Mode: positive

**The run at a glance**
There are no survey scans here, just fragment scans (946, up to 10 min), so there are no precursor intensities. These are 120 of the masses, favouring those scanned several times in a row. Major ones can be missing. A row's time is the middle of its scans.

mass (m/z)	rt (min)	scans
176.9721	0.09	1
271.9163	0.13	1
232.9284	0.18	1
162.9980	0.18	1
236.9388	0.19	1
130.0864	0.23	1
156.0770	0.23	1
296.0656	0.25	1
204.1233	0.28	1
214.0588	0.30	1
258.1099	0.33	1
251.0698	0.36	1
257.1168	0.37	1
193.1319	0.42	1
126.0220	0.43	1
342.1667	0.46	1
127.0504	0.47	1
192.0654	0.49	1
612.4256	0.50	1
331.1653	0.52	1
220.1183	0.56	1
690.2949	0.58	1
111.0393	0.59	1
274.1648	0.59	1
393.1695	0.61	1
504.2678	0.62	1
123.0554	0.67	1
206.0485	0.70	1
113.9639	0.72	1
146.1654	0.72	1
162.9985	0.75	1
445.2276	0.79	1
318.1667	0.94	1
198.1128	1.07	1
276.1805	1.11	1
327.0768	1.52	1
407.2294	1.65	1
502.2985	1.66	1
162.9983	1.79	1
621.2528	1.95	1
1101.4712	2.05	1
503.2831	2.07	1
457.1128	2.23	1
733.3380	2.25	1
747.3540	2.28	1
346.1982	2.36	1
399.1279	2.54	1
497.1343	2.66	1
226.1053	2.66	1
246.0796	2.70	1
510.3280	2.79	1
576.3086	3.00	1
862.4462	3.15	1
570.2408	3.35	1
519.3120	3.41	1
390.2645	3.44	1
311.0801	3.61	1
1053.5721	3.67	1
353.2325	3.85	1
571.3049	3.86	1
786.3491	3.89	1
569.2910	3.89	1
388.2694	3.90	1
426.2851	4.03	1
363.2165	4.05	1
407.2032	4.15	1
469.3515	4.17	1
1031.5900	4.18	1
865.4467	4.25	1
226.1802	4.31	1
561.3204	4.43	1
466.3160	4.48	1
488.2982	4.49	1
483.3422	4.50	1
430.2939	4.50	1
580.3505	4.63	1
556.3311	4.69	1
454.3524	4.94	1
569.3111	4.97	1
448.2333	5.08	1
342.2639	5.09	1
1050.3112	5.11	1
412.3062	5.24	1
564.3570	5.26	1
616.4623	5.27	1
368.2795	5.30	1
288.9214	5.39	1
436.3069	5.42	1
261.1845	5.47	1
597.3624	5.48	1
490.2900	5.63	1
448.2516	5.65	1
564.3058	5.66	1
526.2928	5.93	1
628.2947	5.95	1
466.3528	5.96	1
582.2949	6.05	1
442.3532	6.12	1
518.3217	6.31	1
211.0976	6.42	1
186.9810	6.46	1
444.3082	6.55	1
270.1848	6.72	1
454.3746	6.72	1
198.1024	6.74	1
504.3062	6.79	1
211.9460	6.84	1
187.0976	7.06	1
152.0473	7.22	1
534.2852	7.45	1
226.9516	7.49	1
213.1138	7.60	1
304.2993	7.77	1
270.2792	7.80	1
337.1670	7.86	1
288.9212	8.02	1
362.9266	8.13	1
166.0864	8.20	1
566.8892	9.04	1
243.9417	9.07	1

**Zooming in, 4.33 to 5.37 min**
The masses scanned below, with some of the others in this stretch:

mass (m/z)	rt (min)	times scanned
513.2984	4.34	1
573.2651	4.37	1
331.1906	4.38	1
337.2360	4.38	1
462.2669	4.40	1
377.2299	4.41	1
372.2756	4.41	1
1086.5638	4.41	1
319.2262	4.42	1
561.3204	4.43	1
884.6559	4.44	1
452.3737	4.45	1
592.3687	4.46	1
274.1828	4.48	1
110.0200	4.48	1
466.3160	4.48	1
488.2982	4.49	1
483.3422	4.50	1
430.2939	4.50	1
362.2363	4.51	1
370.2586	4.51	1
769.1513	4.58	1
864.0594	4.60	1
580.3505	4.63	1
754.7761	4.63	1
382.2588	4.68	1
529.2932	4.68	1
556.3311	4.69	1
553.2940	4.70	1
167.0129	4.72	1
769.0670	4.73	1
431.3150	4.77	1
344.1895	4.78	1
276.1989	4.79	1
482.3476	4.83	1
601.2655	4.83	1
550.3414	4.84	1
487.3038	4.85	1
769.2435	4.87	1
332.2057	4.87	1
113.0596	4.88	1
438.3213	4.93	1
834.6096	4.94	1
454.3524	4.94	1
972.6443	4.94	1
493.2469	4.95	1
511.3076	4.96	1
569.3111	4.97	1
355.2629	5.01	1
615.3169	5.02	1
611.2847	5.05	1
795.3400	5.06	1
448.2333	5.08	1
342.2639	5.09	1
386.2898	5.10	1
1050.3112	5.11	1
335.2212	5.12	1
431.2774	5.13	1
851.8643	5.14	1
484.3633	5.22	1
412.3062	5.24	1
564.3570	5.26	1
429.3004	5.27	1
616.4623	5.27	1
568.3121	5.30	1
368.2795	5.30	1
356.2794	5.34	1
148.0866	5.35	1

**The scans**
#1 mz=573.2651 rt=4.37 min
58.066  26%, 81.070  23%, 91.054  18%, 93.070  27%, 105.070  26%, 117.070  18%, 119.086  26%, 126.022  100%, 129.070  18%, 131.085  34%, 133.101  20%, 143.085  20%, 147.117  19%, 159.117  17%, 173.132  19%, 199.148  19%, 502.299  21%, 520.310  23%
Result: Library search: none. Tentative formulas, best first: C26H41N2O12+ 0.19. Low-mass fragments fit 173.132 C13H17+, 159.117 C12H15+, 147.117 C11H15+, 143.085 C11H11+, 133.101 C10H13+, 131.085 C10H11+, 129.070 C10H9+, 119.086 C9H11+, 117.070 C9H9+, 105.070 C8H9+, 93.070 C7H9+, 91.054 C7H7+, 81.070 C6H9+, 58.066 C3H8N+. Often a marker: 91.054 (benzyl or tropylium); isomers are possible.

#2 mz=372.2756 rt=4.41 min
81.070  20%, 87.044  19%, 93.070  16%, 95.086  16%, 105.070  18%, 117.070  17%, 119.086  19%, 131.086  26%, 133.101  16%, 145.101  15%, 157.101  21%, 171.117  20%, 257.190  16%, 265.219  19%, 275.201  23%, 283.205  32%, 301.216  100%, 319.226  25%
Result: [M+NH4]+ of C20H34O5. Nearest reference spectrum dinoprost, CCCCCC(O)C=CC1C(O)CC(O)C1CC=CCCCC(=O)O; the fit is partial, so an isomer is as likely.
Peak assignments:
319.226 = C20H31O3+ (2 H2O + NH3 lost)
301.216 = C20H29O2+
283.205 = C20H27O+
275.201 = C18H27O2+
257.190 = C18H25O+
171.117 = C13H15+
157.101 = C12H13+
145.101 = C11H13+
133.101 = C10H13+
131.086 = C10H11+
119.086 = C9H11+
117.070 = C9H9+
105.070 = C8H9+
95.086 = C7H11+
93.070 = C7H9+
81.070 = C6H9+

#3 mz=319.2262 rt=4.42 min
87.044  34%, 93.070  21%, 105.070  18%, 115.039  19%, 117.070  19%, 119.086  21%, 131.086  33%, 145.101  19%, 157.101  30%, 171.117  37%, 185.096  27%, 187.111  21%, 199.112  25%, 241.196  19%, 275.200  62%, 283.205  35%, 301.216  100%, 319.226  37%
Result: Ion formula C20H31O3+; adduct and structure open.
Peak assignments:
319.226 = precursor
301.216 = C20H29O2+ (H2O lost)
283.205 = C20H27O+ (2 H2O lost)
275.200 = C18H27O2+ (C2H4O lost)
241.196 = C18H25+ (C2H6O3 lost)
187.111 = C13H15O+
171.117 = C13H15+
157.101 = C12H13+
145.101 = C11H13+
131.086 = C10H11+
119.086 = C9H11+
117.070 = C9H9+
115.039 = C5H7O3+
105.070 = C8H9+
93.070 = C7H9+
87.044 = C4H7O2+

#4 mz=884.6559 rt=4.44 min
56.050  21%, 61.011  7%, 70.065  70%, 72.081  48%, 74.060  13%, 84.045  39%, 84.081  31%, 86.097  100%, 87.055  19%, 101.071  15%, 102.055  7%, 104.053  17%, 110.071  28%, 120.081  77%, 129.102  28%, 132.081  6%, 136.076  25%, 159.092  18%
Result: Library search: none. No confident formula. Low-mass fragments fit 159.092 C10H11N2+, 136.076 C8H10NO+, 132.081 C9H10N+, 129.102 C6H13N2O+, 120.081 C8H10N+, 110.071 C5H8N3+, 102.055 C4H8NO2+, 101.071 C4H9N2O+, 87.055 C3H7N2O+, 86.097 C5H12N+, 84.081 C5H10N+, 84.045 C4H6NO+, 74.060 C3H8NO+, 72.081 C4H10N+, 70.065 C4H8N+, 56.050 C3H6N+. Often a marker: 159.092 (tryptophan immonium), 136.076 (tyrosine immonium), 120.081 (phenylalanine immonium); isomers are possible.

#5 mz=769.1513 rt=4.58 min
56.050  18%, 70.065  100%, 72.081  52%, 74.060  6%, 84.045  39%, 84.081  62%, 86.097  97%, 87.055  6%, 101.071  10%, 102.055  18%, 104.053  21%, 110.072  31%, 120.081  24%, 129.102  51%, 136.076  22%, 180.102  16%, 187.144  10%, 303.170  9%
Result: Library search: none. No confident formula. Low-mass fragments fit 136.076 C8H10NO+, 129.102 C6H13N2O+, 120.081 C8H10N+, 110.072 C5H8N3+, 102.055 C4H8NO2+, 101.071 C4H9N2O+, 87.055 C3H7N2O+, 86.097 C5H12N+, 84.081 C5H10N+, 84.045 C4H6NO+, 74.060 C3H8NO+, 72.081 C4H10N+, 70.065 C4H8N+, 56.050 C3H6N+. Often a marker: 136.076 (tyrosine immonium), 120.081 (phenylalanine immonium), 110.072 (histidine immonium); isomers are possible.

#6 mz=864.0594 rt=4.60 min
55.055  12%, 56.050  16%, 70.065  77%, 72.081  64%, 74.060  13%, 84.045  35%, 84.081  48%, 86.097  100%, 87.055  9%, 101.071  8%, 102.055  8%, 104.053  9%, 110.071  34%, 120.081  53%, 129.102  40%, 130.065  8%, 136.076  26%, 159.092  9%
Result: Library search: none. No confident formula. Low-mass fragments fit 159.092 C10H11N2+, 130.065 C9H8N+, 129.102 C6H13N2O+, 120.081 C8H10N+, 110.071 C5H8N3+, 102.055 C4H8NO2+, 101.071 C4H9N2O+, 87.055 C3H7N2O+, 86.097 C5H12N+, 84.081 C5H10N+, 84.045 C4H6NO+, 74.060 C3H8NO+, 72.081 C4H10N+, 70.065 C4H8N+, 56.050 C3H6N+, 55.055 C4H7+. Often a marker: 120.081 (phenylalanine immonium), 110.071 (histidine immonium), 86.097 (leucine or isoleucine immonium); isomers are possible.

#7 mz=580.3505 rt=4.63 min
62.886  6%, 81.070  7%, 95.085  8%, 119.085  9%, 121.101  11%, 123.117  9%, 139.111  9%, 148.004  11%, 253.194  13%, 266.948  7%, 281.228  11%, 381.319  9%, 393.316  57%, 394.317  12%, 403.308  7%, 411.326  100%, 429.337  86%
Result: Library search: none. No confident formula. Low-mass fragments fit 123.117 C9H15+, 121.101 C9H13+, 119.085 C9H11+, 95.085 C7H11+, 81.070 C6H9+.

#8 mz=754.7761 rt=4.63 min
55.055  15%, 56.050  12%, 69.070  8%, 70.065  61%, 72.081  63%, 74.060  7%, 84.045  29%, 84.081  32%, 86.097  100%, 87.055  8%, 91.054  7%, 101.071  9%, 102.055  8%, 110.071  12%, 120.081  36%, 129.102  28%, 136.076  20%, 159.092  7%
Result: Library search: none. Tentative formulas, best first: C47H100N3O3+ 0.22. Low-mass fragments fit 159.092 C10H11N2+, 129.102 C6H13N2O+, 120.081 C8H10N+, 110.071 C5H8N3+, 102.055 C4H8NO2+, 101.071 C4H9N2O+, 91.054 C7H7+, 87.055 C3H7N2O+, 86.097 C5H12N+, 84.081 C5H10N+, 84.045 C4H6NO+, 74.060 C3H8NO+, 72.081 C4H10N+, 70.065 C4H8N+, 69.070 C5H9+, 56.050 C3H6N+, 55.055 C4H7+. Often a marker: 120.081 (phenylalanine immonium), 86.097 (leucine or isoleucine immonium), 84.081 (lysine or pipecolate immonium); isomers are possible.

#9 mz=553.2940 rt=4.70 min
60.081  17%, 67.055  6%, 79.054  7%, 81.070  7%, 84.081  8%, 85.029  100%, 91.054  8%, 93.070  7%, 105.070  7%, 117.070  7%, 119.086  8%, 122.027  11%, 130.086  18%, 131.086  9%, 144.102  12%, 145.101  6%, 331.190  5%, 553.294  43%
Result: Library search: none. Tentative formulas, best first: C28H45N2O7S+ 0.43. Low-mass fragments fit 145.101 C11H13+, 144.102 C7H14NO2+, 131.086 C10H11+, 130.086 C6H12NO2+, 119.086 C9H11+, 117.070 C9H9+, 105.070 C8H9+, 93.070 C7H9+, 91.054 C7H7+, 85.029 C4H5O2+, 84.081 C5H10N+, 81.070 C6H9+, 79.054 C6H7+, 67.055 C5H7+, 60.081 C3H10N+. Often a marker: 85.029 (the acylcarnitine marker); isomers are possible.

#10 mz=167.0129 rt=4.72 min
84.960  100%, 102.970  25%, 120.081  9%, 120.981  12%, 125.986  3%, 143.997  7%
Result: Likely calcium adduct ion: CaC5H7N2O2+.

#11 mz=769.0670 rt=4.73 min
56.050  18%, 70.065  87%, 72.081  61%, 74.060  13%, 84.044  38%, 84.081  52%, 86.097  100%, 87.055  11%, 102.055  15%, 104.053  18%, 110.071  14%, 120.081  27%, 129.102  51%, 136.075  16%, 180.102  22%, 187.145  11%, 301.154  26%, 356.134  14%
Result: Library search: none. No confident formula. Low-mass fragments fit 129.102 C6H13N2O+, 120.081 C8H10N+, 110.071 C5H8N3+, 102.055 C4H8NO2+, 87.055 C3H7N2O+, 86.097 C5H12N+, 84.081 C5H10N+, 84.044 C4H6NO+, 74.060 C3H8NO+, 72.081 C4H10N+, 70.065 C4H8N+, 56.050 C3H6N+. Often a marker: 120.081 (phenylalanine immonium), 86.097 (leucine or isoleucine immonium), 84.081 (lysine or pipecolate immonium); isomers are possible.

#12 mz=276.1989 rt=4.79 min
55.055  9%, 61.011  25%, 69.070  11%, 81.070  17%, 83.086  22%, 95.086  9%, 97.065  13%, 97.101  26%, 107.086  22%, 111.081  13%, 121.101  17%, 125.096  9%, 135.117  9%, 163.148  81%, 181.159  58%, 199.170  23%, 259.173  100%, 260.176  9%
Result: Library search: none. Tentative formulas, best first: C14H30NO2S+ 0.86. Top candidate: [M+H]+ of C14H29NO2S. Assuming C14H30NO2S+: assigned product ions: 259.173 C14H27O2S+, 199.170 C12H23O2+, 181.159 C12H21O+, 163.148 C12H19+, 135.117 C10H15+, 125.096 C8H13O+, 121.101 C9H13+, 111.081 C7H11O+, 107.086 C8H11+, 97.101 C7H13+, 97.065 C6H9O+, 95.086 C7H11+, 83.086 C6H11+, 81.070 C6H9+, 69.070 C5H9+, 61.011 C2H5S+, 55.055 C4H7+. Precursor loses NH3 to 259.173.

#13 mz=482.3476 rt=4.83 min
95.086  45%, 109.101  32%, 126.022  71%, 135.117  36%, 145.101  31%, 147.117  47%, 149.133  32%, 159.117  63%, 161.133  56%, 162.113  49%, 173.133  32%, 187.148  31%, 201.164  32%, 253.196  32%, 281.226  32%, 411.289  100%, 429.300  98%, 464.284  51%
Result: Ion formula C27H48NO6+; adduct and structure open.
Peak assignments:
429.300 = C27H41O4+ (2 H2O + NH3 lost)
411.289 = C27H39O3+
253.196 = C19H25+
201.164 = C15H21+
187.148 = C14H19+
173.133 = C13H17+
162.113 = C7H16NO3+
161.133 = C12H17+
159.117 = C12H15+
149.133 = C11H17+
147.117 = C11H15+
145.101 = C11H13+
135.117 = C10H15+
109.101 = C8H13+
95.086 = C7H11+

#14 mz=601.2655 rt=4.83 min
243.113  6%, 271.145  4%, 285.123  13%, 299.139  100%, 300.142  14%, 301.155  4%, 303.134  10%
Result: Ion formula C33H37N4O7+; adduct and structure open. Class: Tetrapyrroles and derivatives.
Peak assignments:
303.134 = C16H19N2O4+
299.139 = C17H19N2O3+
285.123 = C16H17N2O3+
243.113 = C14H15N2O2+

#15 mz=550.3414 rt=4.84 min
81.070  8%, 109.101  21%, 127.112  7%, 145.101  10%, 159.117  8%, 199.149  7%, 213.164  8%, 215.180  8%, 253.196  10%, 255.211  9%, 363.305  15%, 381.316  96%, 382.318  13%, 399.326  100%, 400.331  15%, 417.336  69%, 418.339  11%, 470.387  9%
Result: Ion C27H52NO8S+, likely [M+NH4]+ of C27H48O8S; structure open.

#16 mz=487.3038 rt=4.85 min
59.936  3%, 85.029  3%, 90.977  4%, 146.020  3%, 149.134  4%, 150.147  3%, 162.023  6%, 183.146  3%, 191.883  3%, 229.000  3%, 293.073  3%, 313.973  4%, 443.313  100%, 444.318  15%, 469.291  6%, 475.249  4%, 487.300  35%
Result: Tentative composition C27H44NaO6+.
Peak assignments:
487.300 = precursor
469.291 = C27H42NaO5+ (H2O lost)
443.313 = C26H44NaO4+ (CO2 lost)

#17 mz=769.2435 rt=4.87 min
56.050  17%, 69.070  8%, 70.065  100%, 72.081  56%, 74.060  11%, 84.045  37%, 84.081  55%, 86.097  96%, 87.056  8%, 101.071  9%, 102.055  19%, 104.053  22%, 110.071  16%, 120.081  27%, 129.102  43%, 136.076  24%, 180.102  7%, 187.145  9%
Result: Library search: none. No confident formula. Low-mass fragments fit 136.076 C8H10NO+, 129.102 C6H13N2O+, 120.081 C8H10N+, 110.071 C5H8N3+, 102.055 C4H8NO2+, 101.071 C4H9N2O+, 87.056 C3H7N2O+, 86.097 C5H12N+, 84.081 C5H10N+, 84.045 C4H6NO+, 74.060 C3H8NO+, 72.081 C4H10N+, 70.065 C4H8N+, 69.070 C5H9+, 56.050 C3H6N+. Often a marker: 136.076 (tyrosine immonium), 120.081 (phenylalanine immonium), 110.071 (histidine immonium); isomers are possible.

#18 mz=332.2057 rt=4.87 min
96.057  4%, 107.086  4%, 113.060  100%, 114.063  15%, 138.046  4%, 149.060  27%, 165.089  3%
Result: Tentative composition C16H30NO6+.
Peak assignments:
149.060 = C9H9O2+
113.060 = C6H9O2+
Possible structures for C16H26O6 [M+NH4]+ (probability):
C=C(C)C(=O)OCCOCCCCOCCOC(=O)C(=C)C (38%)
something else (62%)

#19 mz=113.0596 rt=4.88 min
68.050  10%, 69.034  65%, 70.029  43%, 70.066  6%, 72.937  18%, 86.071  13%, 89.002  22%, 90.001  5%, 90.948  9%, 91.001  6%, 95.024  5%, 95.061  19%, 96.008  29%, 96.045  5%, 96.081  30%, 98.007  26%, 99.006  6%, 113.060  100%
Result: Ion formula C6H9O2+; adduct and structure open. This scan alone may not settle the call.

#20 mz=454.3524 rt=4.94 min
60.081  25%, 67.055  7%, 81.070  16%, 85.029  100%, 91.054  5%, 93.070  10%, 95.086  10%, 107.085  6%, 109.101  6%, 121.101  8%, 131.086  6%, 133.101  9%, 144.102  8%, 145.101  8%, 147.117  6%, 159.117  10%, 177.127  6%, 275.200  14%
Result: Lipid: CAR 19:2;O (C26H47NO5, [M+H]+).
Peak assignments:
177.127 = C12H17O+
159.117 = C12H15+
147.117 = C11H15+
145.101 = C11H13+
144.102 = C7H14NO2+
133.101 = C10H13+
131.086 = C10H11+
121.101 = C9H13+
109.101 = C8H13+
107.085 = C8H11+
95.086 = C7H11+
93.070 = C7H9+
91.054 = C7H7+
85.029 = C4H5O2+
81.070 = C6H9+
67.055 = C5H7+
60.081 = C3H10N+

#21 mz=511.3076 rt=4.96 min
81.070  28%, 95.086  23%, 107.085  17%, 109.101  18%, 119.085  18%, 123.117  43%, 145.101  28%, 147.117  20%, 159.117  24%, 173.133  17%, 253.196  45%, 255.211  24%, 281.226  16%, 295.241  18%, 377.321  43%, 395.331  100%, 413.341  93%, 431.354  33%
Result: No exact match. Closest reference: a known compound, CC(CCCC(C)(O)COS(=O)(=O)O)C1CCC2C3C(O)CC4CC(O)CCC4(C)C3CC(O)C12C ([M+H-2H2O]+ 497.2931), shifted by +14.0157 (+CH2). Ion formula C28H47O6S+. Probably one more CH2 (methylated form or homolog); the site is not known. The formula is firmer than the structure.
Peak assignments:
413.341 = C28H45O2+ (H2O4S lost)
281.226 = C21H29+
255.211 = C19H27+
253.196 = C19H25+
173.133 = C13H17+
159.117 = C12H15+
147.117 = C11H15+
145.101 = C11H13+
123.117 = C9H15+
119.085 = C9H11+
109.101 = C8H13+
107.085 = C8H11+

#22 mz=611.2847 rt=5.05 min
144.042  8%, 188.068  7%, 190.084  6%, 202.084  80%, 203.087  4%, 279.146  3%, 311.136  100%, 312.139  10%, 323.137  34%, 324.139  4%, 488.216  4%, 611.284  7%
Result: Ion C33H40N4NaO6+, likely [M+Na]+ of C33H40N4O6; structure open. Class: Tetrapyrroles and derivatives.
Peak assignments:
611.284 = precursor
488.216 = C26H31N3NaO5+
202.084 = C10H13NNaO2+
190.084 = C9H13NNaO2+
188.068 = C9H11NNaO2+
144.042 = C7H7NNaO+
Possible structures for C33H40N4O6 [M+Na]+ (probability):
C=CC1=C(C)C(Cc2[nH]c(Cc3[nH]c(CC4NC(=O)C(C)=C4C=C)c(C)c3CCC(=O)O)c(CCC(=O)O)c2C)NC1=O (48%)
C=CC1=C(C)C(Cc2[nH]c(Cc3[nH]c(CC4NC(=O)C(C=C)=C4C)c(C)c3CCC(=O)O)c(CCC(=O)O)c2C)NC1=O (in silico) (7%)
something else (45%)

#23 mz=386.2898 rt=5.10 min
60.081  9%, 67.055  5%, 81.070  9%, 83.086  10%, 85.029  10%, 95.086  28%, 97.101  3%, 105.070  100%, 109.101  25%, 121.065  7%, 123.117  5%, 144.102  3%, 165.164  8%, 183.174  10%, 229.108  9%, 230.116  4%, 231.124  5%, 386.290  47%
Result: Ion formula C21H40NO5+; adduct and structure open.
Peak assignments:
386.290 = precursor
231.124 = C11H19O5+
183.174 = C12H23O+
165.164 = C12H21+
123.117 = C9H15+
121.065 = C8H9O+
109.101 = C8H13+
105.070 = C8H9+
95.086 = C7H11+
85.029 = C4H5O2+
83.086 = C6H11+
81.070 = C6H9+
67.055 = C5H7+
60.081 = C3H10N+

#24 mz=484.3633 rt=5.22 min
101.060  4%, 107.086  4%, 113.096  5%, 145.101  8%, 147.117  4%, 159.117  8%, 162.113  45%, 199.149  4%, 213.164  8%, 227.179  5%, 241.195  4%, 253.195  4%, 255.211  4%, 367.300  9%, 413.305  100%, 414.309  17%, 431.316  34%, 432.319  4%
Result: Ion formula C27H50NO6+; adduct and structure open. Class: Steroids and steroid derivatives.
Peak assignments:
431.316 = C27H43O4+ (2 H2O + NH3 lost)
413.305 = C27H41O3+
367.300 = C26H39O+
255.211 = C19H27+
253.195 = C19H25+
227.179 = C17H23+
213.164 = C16H21+
162.113 = C7H16NO3+
159.117 = C12H15+
147.117 = C11H15+
145.101 = C11H13+
113.096 = C7H13O+
101.060 = C5H9O2+

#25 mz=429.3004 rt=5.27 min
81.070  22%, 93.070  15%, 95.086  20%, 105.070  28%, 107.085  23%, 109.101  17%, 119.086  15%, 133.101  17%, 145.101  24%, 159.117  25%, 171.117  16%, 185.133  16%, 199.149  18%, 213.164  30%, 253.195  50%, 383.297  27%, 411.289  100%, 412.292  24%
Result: Ion formula C27H41O4+; adduct and structure open. Class: Steroids and steroid derivatives.
Peak assignments:
411.289 = C27H39O3+ (H2O lost)
253.195 = C19H25+
213.164 = C16H21+
199.149 = C15H19+
185.133 = C14H17+
171.117 = C13H15+
159.117 = C12H15+
145.101 = C11H13+
133.101 = C10H13+
119.086 = C9H11+
109.101 = C8H13+
107.085 = C8H11+
105.070 = C8H9+
95.086 = C7H11+
93.070 = C7H9+
81.070 = C6H9+

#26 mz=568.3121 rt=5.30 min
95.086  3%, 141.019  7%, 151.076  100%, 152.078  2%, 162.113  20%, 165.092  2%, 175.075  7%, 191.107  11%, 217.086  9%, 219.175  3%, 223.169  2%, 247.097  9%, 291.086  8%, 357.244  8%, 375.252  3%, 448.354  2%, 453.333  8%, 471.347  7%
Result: Ion formula C29H46NO10+; adduct and structure open.
Peak assignments:
357.244 = C23H33O3+
291.086 = C15H15O6+
247.097 = C14H15O4+
217.086 = C13H13O3+
191.107 = C12H15O2+
175.075 = C11H11O2+
162.113 = C7H16NO3+
151.076 = C9H11O2+
141.019 = C6H5O4+

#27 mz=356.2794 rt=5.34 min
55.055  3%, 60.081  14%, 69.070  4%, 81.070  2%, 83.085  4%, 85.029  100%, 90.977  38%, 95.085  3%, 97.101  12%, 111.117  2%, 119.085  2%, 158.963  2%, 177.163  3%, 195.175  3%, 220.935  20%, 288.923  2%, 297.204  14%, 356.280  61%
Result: Ion C20H38NO4+, likely [M+H]+ of C20H37NO4; structure open.
Peak assignments:
356.280 = precursor
97.101 = C7H13+
85.029 = C4H5O2+
83.085 = C6H11+
60.081 = C3H10N+

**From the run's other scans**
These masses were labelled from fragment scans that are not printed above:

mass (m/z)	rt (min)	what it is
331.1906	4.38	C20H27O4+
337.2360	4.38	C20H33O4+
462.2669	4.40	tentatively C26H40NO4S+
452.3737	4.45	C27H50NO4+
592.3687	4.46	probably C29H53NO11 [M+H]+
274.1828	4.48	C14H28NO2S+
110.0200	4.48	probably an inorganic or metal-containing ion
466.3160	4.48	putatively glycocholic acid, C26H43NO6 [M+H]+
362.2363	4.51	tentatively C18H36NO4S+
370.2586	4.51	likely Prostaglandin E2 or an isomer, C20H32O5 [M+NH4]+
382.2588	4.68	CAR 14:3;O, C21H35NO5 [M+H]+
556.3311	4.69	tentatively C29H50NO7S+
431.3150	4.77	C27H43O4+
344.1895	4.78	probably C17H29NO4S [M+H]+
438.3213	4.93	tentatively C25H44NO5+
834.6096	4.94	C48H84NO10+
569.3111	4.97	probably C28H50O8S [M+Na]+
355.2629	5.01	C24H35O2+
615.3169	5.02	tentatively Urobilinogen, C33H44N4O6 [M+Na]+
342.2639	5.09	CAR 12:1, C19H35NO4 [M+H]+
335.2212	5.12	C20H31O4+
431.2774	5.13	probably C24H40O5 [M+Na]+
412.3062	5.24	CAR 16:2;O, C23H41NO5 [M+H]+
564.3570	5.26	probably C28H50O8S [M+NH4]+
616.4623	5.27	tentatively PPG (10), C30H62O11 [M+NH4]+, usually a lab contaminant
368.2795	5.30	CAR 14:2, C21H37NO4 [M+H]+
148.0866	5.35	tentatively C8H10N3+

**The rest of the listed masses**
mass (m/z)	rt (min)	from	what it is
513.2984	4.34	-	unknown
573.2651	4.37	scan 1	unknown
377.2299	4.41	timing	probably [M+Na]+ of the molecule that gives 372.2756 (tentatively dinoprost or an isomer)
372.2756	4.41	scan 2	tentatively dinoprost or an isomer, C20H34O5 [M+NH4]+
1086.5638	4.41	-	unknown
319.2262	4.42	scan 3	C20H31O3+
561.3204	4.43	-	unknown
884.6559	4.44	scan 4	unknown
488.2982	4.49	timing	probably [M+Na]+ of the molecule that gives 466.3160 (putatively glycocholic acid)
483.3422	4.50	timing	probably [M+NH4]+ of the molecule that gives 466.3160 (putatively glycocholic acid)
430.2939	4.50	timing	probably [M+H-2H2O]+ of the molecule that gives 466.3160 (putatively glycocholic acid)
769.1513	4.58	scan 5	unknown
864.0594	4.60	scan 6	unknown
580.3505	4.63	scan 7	unknown
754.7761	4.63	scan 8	unknown
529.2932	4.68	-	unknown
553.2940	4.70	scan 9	unknown
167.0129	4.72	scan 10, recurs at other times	probably a calcium adduct ion (perhaps background, or a peak's tail)
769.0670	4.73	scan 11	unknown
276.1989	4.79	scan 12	unknown
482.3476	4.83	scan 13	C27H48NO6+
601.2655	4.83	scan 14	C33H37N4O7+
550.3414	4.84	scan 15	probably C27H48O8S [M+NH4]+
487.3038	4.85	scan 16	tentatively C27H44NaO6+
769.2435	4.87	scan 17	unknown
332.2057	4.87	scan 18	tentatively C16H30NO6+
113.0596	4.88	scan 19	probably C6H9O2+
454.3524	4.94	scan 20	CAR 19:2;O, C26H47NO5 [M+H]+
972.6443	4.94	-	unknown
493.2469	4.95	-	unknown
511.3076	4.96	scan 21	C28H47O6S+
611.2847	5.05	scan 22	probably C33H40N4O6 [M+Na]+
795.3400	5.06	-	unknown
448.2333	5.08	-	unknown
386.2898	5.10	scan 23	C21H40NO5+
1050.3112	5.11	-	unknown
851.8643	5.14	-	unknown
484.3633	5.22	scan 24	C27H50NO6+
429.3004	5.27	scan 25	C27H41O4+
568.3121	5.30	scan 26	C29H46NO10+
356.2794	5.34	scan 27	probably C20H37NO4 [M+H]+

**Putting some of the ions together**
- At 4.41 min, 2 masses probably come from one molecule, tentatively dinoprost or an isomer (C20H34O5): 372.2756 [M+NH4]+ and 377.2299 [M+Na]+.
- At 4.48 min, 4 masses probably come from one molecule, putatively glycocholic acid (C26H43NO6): 466.3160 [M+H]+, 488.2982 [M+Na]+, 483.3422 [M+NH4]+ and 430.2939 [M+H-2H2O]+.